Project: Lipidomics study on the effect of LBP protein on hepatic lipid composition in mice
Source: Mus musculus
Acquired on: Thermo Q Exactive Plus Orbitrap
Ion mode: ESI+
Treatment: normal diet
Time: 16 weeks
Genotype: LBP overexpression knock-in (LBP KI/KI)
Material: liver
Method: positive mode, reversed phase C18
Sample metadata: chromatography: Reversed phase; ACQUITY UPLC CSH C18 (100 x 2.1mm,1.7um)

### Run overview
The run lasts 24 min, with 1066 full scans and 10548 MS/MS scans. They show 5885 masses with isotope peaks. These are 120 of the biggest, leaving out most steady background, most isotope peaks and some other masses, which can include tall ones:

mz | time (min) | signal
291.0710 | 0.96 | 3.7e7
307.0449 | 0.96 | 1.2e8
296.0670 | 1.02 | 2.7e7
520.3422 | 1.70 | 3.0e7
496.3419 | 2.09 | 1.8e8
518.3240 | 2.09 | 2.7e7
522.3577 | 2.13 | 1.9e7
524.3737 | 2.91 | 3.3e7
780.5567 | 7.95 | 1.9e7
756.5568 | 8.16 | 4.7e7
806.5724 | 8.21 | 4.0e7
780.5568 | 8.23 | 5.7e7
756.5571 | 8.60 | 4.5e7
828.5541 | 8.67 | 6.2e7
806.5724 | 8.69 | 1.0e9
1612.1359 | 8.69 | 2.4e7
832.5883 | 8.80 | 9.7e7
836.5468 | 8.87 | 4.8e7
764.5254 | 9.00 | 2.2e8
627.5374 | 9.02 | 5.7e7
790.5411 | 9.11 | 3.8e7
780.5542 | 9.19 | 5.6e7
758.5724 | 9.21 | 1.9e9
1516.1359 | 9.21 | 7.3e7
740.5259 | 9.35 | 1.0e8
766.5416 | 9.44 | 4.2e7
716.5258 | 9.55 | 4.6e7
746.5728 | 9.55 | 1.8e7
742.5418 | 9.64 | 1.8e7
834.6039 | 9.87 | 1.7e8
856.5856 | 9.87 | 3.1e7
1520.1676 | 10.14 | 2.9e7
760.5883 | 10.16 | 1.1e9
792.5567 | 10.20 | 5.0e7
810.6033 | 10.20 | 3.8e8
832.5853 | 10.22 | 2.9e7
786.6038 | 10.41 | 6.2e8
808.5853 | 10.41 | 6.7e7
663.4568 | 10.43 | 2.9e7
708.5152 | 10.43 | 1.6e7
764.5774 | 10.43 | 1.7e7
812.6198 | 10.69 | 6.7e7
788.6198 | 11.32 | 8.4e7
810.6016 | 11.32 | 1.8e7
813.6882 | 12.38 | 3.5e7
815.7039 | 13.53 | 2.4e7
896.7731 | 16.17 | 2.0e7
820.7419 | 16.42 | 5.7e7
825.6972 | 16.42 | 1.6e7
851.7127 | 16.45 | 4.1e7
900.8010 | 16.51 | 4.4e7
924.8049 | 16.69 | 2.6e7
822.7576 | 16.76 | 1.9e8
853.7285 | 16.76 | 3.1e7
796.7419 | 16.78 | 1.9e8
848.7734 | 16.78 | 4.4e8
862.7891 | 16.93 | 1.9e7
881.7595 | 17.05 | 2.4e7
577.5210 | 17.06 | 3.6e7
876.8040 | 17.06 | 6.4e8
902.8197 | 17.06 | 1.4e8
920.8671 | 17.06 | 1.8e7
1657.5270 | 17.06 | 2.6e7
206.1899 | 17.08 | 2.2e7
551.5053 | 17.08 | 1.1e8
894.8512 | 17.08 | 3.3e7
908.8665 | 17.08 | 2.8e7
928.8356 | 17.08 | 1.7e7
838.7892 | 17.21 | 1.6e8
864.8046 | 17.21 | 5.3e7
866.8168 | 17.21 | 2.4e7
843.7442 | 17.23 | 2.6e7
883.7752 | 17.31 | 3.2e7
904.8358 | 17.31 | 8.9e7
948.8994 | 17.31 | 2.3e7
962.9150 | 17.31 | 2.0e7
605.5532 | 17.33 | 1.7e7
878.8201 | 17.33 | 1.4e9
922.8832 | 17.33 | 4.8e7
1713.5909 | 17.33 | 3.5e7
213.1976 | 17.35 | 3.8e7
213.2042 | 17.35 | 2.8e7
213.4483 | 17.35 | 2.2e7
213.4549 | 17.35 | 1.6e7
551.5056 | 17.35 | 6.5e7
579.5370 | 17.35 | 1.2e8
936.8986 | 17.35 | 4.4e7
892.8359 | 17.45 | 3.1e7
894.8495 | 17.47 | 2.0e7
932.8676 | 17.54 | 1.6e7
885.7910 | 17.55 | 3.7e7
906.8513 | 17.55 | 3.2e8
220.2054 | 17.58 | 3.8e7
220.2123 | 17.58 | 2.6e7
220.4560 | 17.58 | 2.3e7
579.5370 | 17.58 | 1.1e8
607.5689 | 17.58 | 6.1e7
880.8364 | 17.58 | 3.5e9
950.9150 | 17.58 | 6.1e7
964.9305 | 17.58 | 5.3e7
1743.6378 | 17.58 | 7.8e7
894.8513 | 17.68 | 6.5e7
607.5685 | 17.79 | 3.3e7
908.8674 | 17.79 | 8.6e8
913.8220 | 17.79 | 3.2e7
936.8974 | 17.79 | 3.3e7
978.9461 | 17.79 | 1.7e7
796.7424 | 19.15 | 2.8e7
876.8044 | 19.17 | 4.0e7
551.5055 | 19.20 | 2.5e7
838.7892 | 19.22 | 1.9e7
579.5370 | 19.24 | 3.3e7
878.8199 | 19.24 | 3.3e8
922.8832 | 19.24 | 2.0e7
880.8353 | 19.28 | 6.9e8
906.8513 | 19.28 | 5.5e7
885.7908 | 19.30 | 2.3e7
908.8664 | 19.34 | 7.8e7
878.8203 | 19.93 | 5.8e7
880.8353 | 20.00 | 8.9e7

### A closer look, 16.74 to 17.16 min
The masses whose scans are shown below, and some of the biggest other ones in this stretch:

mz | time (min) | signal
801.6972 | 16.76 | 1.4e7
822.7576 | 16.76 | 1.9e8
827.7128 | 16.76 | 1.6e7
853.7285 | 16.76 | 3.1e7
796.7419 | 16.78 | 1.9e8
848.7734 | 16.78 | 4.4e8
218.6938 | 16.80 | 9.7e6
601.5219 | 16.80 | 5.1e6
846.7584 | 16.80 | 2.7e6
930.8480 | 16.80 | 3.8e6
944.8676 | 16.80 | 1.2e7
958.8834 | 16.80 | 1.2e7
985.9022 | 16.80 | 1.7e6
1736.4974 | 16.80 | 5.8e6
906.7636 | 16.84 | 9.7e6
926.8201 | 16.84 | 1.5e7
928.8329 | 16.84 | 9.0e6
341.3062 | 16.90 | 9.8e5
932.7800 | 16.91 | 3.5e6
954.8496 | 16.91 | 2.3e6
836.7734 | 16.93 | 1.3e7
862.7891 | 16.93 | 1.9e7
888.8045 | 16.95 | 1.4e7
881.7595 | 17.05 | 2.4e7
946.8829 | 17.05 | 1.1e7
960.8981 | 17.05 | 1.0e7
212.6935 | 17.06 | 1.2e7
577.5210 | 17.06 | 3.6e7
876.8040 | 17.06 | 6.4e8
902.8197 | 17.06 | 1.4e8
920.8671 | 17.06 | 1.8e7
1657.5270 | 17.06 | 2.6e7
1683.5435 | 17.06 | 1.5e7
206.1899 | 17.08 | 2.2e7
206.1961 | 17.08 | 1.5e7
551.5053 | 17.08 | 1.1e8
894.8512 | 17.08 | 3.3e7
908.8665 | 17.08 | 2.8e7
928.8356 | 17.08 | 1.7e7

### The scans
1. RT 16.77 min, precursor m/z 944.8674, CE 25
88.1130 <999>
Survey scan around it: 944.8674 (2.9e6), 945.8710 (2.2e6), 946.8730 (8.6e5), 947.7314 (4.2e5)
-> Tentative composition C60H114NO6+. Estimated probability 0.82.

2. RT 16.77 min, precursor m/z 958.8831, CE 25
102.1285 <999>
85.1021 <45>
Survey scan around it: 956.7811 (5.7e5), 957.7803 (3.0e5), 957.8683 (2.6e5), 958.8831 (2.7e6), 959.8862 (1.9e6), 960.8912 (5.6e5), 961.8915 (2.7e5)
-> Tentative composition C61H116NO6+. Estimated probability 0.78.
Assigned peaks: 85.1021 C6H13+

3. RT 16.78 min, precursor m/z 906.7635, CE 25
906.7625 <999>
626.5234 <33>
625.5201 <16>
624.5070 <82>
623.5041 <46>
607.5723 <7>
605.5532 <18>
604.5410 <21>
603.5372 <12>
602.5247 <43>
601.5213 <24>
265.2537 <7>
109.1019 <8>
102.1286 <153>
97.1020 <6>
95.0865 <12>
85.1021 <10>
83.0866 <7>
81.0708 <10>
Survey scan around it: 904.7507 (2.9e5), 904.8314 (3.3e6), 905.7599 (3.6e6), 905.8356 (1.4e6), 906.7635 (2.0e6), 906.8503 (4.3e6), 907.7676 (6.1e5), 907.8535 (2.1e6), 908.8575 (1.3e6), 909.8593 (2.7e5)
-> Composition C57H102NaO6+; not identified further. The selected precursor is its M+1 isotope peak. The spectrum may be mixed.

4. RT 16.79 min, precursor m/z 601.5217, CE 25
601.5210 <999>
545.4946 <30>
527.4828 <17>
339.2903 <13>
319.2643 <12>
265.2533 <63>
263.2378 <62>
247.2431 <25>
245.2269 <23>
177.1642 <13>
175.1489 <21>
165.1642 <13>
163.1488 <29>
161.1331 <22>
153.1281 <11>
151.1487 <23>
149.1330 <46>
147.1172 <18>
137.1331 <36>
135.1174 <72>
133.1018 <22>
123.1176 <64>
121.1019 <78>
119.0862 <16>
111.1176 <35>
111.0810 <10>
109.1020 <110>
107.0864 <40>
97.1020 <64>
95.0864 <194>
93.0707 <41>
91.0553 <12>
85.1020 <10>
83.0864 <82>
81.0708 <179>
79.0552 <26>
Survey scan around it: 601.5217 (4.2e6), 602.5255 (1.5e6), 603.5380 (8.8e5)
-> C39H69O4+; most likely C39H70O5 as [M+H-H2O]+. No structure assigned. Estimated probability 0.95. Likely class: Glycerolipids.
Assigned peaks: 79.0552 C6H7+ | 81.0708 C6H9+ | 83.0864 C6H11+ | 85.1020 C6H13+ | 91.0553 C7H7+ | 93.0707 C7H9+ | 95.0864 C7H11+ | 97.1020 C7H13+ | 107.0864 C8H11+ | 109.1020 C8H13+ | 111.0810 C7H11O+ | 111.1176 C8H15+ | 119.0862 C9H11+ | 121.1019 C9H13+ | 123.1176 C9H15+ | 133.1018 C10H13+ | 135.1174 C10H15+ | 137.1331 C10H17+ | 147.1172 C11H15+ | 149.1330 C11H17+ | 151.1487 C11H19+ | 153.1281 C10H17O+ | 161.1331 C12H17+ | 163.1488 C12H19+ | 165.1642 C12H21+ | 175.1489 C13H19+ | 247.2431 C18H31+ | 601.5210 precursor

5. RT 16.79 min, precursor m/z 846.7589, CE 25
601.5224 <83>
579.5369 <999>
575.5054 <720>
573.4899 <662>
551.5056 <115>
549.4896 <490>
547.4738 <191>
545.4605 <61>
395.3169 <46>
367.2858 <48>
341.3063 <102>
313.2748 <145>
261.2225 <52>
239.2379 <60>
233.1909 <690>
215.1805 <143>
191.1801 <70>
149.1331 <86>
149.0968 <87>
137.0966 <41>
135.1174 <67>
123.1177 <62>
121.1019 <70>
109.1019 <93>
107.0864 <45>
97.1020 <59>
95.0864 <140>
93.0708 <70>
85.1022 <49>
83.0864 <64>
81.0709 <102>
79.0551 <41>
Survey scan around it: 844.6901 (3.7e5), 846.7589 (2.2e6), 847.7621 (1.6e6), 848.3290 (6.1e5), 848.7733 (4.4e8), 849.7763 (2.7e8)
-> Level 3: TG 50:3 | C53H96O6 | [M+NH4]+.
Assigned peaks: 79.0551 C6H7+ | 81.0709 C6H9+ | 83.0864 C6H11+ | 85.1022 C6H13+ | 93.0708 C7H9+ | 95.0864 C7H11+ | 97.1020 C7H13+ | 107.0864 C8H11+ | 109.1019 C8H13+ | 121.1019 C9H13+ | 123.1177 C9H15+ | 135.1174 C10H15+ | 137.0966 C9H13O+ | 149.0968 C10H13O+ | 149.1331 C11H17+ | 191.1801 C14H23+ | 215.1805 C16H23+ | 233.1909 C16H25O+ | 261.2225 C18H29O+ | 545.4605 C35H61O4+ | 601.5224 C39H69O4+

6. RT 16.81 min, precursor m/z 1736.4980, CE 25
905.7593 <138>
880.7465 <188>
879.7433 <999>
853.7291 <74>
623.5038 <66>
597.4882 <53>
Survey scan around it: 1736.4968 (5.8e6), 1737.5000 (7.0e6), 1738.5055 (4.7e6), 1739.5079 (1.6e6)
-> Composition C110H200NaO12+; not identified further. Another ion of the same compound would help confirm this. Much of the strong signal is not assigned to this ion.

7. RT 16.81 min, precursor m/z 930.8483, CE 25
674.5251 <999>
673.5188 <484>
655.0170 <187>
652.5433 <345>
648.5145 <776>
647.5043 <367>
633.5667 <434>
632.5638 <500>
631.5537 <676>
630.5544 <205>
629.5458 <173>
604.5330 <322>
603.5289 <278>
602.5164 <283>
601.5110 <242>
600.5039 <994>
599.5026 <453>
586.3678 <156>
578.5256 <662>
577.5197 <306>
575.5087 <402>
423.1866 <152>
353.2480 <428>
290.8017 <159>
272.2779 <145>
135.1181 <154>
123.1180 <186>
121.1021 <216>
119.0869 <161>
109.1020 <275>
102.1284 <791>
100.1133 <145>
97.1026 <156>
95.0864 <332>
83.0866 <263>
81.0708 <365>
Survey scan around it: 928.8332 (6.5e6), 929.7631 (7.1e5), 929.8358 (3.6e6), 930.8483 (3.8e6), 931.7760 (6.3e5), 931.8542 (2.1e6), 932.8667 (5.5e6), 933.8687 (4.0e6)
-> Composition C59H112NO6+; not identified further. This scan alone may not settle the call.

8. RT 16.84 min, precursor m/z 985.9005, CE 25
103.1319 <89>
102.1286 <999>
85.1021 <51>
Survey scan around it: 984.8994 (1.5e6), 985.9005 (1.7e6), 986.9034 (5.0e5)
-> Tentative composition C63H118NO6+. The selected precursor is its M+1 isotope peak. Estimated probability 0.84.

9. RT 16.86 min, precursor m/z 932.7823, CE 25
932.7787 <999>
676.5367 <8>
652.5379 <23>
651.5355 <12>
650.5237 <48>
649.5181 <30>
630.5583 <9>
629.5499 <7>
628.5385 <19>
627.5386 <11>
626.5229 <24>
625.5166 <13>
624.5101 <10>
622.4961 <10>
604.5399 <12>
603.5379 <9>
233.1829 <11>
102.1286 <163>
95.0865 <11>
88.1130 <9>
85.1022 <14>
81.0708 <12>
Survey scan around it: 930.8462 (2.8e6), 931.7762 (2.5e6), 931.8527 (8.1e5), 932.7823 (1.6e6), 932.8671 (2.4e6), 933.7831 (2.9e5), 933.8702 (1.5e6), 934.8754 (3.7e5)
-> Composition C59H104NaO6+; not identified further. The selected precursor is its M+1 isotope peak. The spectrum may be mixed.

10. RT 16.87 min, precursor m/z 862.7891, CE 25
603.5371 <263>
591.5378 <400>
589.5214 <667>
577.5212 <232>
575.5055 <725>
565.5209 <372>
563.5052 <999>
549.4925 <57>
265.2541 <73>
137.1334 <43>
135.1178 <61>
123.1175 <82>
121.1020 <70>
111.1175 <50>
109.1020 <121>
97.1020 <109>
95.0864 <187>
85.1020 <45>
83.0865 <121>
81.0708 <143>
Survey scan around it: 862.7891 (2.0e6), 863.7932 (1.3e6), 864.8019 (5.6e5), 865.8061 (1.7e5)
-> triacylglycerol; TG 51:2; C54H100O6; [M+NH4]+. Only the total of carbons and double bonds is known.
Assigned peaks: 81.0708 C6H9+ | 83.0865 C6H11+ | 85.1020 C6H13+ | 95.0864 C7H11+ | 97.1020 C7H13+ | 109.1020 C8H13+ | 111.1175 C8H15+ | 121.1020 C9H13+ | 123.1175 C9H15+ | 135.1178 C10H15+ | 137.1334 C10H17+ | 265.2541 C18H33O+ | 549.4925 C35H65O4+ | 591.5378 C38H71O4+

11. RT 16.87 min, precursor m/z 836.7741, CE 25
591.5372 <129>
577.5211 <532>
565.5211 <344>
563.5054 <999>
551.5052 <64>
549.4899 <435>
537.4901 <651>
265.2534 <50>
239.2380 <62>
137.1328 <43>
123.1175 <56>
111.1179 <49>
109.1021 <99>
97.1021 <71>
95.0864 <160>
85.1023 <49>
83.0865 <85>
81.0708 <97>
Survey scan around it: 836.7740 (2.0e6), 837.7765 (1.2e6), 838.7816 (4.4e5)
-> triacylglycerol; TG 49:1; C52H98O6; [M+NH4]+.
Assigned peaks: 81.0708 C6H9+ | 83.0865 C6H11+ | 85.1023 C6H13+ | 95.0864 C7H11+ | 97.1021 C7H13+ | 109.1021 C8H13+ | 111.1179 C8H15+ | 123.1175 C9H15+ | 137.1328 C10H17+ | 239.2380 C16H31O+ | 537.4901 C34H65O4+ | 591.5372 C38H71O4+

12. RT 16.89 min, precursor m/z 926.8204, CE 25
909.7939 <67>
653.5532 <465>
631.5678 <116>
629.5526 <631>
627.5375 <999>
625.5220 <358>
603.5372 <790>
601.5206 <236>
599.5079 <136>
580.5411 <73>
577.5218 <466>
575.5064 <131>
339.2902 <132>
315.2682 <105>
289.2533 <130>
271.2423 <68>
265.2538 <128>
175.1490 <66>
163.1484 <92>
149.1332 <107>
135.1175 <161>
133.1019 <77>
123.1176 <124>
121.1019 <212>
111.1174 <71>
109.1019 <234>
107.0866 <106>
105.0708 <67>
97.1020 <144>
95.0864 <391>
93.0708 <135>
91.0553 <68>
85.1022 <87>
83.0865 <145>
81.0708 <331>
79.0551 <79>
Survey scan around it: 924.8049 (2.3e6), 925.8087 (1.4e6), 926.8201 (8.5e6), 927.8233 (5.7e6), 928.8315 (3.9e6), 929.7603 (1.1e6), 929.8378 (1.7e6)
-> Level 3: TG 56:5 | C59H104O6 | [M+NH4]+.
Assigned peaks: 79.0551 C6H7+ | 81.0708 C6H9+ | 83.0865 C6H11+ | 85.1022 C6H13+ | 91.0553 C7H7+ | 93.0708 C7H9+ | 95.0864 C7H11+ | 97.1020 C7H13+ | 105.0708 C8H9+ | 107.0866 C8H11+ | 109.1019 C8H13+ | 111.1174 C8H15+ | 121.1019 C9H13+ | 123.1176 C9H15+ | 133.1019 C10H13+ | 135.1175 C10H15+ | 149.1332 C11H17+ | 175.1490 C13H19+ | 265.2538 C18H33O+ | 575.5064 C37H67O4+ | 577.5218 C37H69O4+ | 599.5079 C39H67O4+ | 625.5220 C41H69O4+ | 627.5375 C41H71O4+ | 653.5532 C43H73O4+

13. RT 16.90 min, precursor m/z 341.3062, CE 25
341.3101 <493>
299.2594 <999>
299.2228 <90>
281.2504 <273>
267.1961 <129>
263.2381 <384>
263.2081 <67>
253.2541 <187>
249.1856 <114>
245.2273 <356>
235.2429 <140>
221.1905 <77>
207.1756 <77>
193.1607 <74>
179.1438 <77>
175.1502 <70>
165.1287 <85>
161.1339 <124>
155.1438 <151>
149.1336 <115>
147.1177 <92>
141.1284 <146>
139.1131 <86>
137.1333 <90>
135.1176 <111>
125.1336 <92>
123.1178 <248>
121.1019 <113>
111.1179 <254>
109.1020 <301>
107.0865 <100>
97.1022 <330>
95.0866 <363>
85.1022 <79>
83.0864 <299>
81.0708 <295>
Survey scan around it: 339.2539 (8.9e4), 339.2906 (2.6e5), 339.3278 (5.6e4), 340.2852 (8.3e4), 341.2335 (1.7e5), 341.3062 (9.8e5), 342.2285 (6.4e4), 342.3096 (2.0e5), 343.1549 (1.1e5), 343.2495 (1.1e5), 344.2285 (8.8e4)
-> Composition C21H41O3+; not identified further. Estimated probability 0.99.
Assigned peaks: 81.0708 C6H9+ | 83.0864 C6H11+ | 85.1022 C6H13+ | 95.0866 C7H11+ | 97.1022 C7H13+ | 107.0865 C8H11+ | 109.1020 C8H13+ | 111.1179 C8H15+ | 121.1019 C9H13+ | 123.1178 C9H15+ | 125.1336 C9H17+ | 135.1176 C10H15+ | 137.1333 C10H17+ | 139.1131 C9H15O+ | 141.1284 C9H17O+ | 147.1177 C11H15+ | 149.1336 C11H17+ | 155.1438 C10H19O+ | 161.1339 C12H17+ | 165.1287 C11H17O+ | 175.1502 C13H19+ | 179.1438 C12H19O+ | 253.2541 C17H33O+ (loss of C4H8O2) | 263.2381 C18H31O+ | 281.2504 C18H33O2+ (loss of C3H8O) | 299.2594 C18H35O3+ (loss of C3H6) | 341.3101 precursor

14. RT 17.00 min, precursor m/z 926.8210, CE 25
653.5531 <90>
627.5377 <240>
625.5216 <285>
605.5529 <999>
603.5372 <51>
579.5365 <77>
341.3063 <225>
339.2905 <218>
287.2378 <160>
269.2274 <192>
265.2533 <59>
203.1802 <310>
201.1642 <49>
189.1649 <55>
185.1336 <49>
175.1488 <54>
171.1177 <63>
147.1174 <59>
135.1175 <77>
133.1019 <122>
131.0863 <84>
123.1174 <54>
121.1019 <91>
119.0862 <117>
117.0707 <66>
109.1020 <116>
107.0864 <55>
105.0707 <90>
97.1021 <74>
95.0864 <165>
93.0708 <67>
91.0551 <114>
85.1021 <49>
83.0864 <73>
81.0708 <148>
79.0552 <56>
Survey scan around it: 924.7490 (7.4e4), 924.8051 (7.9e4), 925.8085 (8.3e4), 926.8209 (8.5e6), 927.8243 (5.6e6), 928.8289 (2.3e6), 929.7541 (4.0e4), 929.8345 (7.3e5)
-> [M+NH4]+ of TG 56:5, C59H104O6 (rule-based lipid annotation).
Assigned peaks: 79.0552 C6H7+ | 81.0708 C6H9+ | 83.0864 C6H11+ | 85.1021 C6H13+ | 91.0551 C7H7+ | 93.0708 C7H9+ | 95.0864 C7H11+ | 97.1021 C7H13+ | 105.0707 C8H9+ | 107.0864 C8H11+ | 109.1020 C8H13+ | 117.0707 C9H9+ | 119.0862 C9H11+ | 121.1019 C9H13+ | 123.1174 C9H15+ | 131.0863 C10H11+ | 133.1019 C10H13+ | 135.1175 C10H15+ | 147.1174 C11H15+ | 171.1177 C13H15+ | 175.1488 C13H19+ | 185.1336 C14H17+ | 189.1649 C14H21+ | 203.1802 C15H23+ | 605.5529 C39H73O4+ | 627.5377 C41H71O4+

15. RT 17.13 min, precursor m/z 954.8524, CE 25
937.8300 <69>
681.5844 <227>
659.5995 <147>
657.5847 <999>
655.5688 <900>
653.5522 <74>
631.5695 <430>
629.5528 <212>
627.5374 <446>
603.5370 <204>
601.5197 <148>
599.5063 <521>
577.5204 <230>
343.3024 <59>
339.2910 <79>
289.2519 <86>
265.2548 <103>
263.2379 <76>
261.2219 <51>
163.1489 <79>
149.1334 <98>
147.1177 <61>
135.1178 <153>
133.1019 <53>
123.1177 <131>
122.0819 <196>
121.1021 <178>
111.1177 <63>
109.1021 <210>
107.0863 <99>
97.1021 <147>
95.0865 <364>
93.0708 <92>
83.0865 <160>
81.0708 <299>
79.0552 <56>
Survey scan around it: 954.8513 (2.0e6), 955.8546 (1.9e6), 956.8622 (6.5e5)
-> Lipid: TG 58:5 (C61H108O6, [M+NH4]+).
Assigned peaks: 79.0552 C6H7+ | 81.0708 C6H9+ | 83.0865 C6H11+ | 93.0708 C7H9+ | 95.0865 C7H11+ | 97.1021 C7H13+ | 107.0863 C8H11+ | 109.1021 C8H13+ | 111.1177 C8H15+ | 121.1021 C9H13+ | 122.0819 C4H12NO3+ | 123.1177 C9H15+ | 133.1019 C10H13+ | 135.1178 C10H15+ | 147.1177 C11H15+ | 149.1334 C11H17+ | 163.1489 C12H19+ | 265.2548 C18H33O+ | 339.2910 C21H39O3+ | 343.3024 C24H39O+ | 599.5063 C39H67O4+ | 627.5374 C41H71O4+ | 631.5695 C41H75O4+ | 655.5688 C43H75O4+ | 657.5847 C43H77O4+ | 937.8300 C61H109O6+ (loss of NH3)

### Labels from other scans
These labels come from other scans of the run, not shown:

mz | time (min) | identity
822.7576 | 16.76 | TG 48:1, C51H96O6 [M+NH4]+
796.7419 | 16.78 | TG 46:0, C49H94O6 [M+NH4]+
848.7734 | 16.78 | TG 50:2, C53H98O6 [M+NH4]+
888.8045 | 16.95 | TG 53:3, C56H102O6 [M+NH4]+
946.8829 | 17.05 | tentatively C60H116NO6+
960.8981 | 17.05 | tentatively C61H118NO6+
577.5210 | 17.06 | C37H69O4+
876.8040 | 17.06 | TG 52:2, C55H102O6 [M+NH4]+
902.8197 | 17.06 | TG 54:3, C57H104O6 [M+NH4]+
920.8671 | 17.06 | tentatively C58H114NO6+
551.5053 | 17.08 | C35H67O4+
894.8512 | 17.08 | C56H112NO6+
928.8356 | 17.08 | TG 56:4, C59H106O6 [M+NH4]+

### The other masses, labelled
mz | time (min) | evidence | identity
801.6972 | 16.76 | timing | probably [M+Na]+ of the molecule that gives 796.7419 (TG 46:0)
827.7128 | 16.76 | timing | probably [M+Na]+ of the molecule that gives 822.7576 (TG 48:1)
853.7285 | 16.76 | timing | probably [M+Na]+ of the molecule that gives 848.7734 (TG 50:2)
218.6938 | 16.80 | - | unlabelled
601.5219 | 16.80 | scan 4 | probably C39H70O5 [M+H-H2O]+
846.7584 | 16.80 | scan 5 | TG 50:3, C53H96O6 [M+NH4]+
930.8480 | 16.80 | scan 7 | probably C59H112NO6+
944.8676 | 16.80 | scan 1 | tentatively C60H114NO6+
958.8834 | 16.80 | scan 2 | tentatively C61H116NO6+
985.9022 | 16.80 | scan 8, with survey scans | probably an isotope peak of 984.9006
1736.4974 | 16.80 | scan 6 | probably C110H200NaO12+ (the spectrum may be mixed)
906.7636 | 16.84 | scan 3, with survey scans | probably an isotope peak of 905.7598
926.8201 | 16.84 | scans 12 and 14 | TG 56:5, C59H104O6 [M+NH4]+
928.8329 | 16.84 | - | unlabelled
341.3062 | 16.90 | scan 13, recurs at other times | C21H41O3+ (perhaps background, or a peak's tail)
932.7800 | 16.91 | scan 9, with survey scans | probably an isotope peak of 931.7759
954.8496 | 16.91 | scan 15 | TG 58:5, C61H108O6 [M+NH4]+
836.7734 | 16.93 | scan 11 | TG 49:1, C52H98O6 [M+NH4]+
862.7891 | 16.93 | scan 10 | TG 51:2, C54H100O6 [M+NH4]+
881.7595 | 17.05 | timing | probably [M+Na]+ of the molecule that gives 876.8040 (TG 52:2)
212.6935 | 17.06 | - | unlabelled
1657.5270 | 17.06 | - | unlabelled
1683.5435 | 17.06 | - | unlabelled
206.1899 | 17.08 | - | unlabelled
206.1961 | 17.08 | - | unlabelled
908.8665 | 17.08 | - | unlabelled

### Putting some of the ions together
- At 16.76 min, 2 masses probably come from one molecule, TG 48:1 (C51H96O6): 822.7576 [M+NH4]+ and 827.7128 [M+Na]+.
- At 16.78 min, 2 masses probably come from one molecule, TG 50:2 (C53H98O6): 848.7734 [M+NH4]+ and 853.7285 [M+Na]+.
- At 16.78 min, 2 masses probably come from one molecule, TG 46:0 (C49H94O6): 796.7419 [M+NH4]+ and 801.6972 [M+Na]+.
- At 17.06 min, 2 masses probably come from one molecule, TG 52:2 (C55H102O6): 876.8040 [M+NH4]+ and 881.7595 [M+Na]+.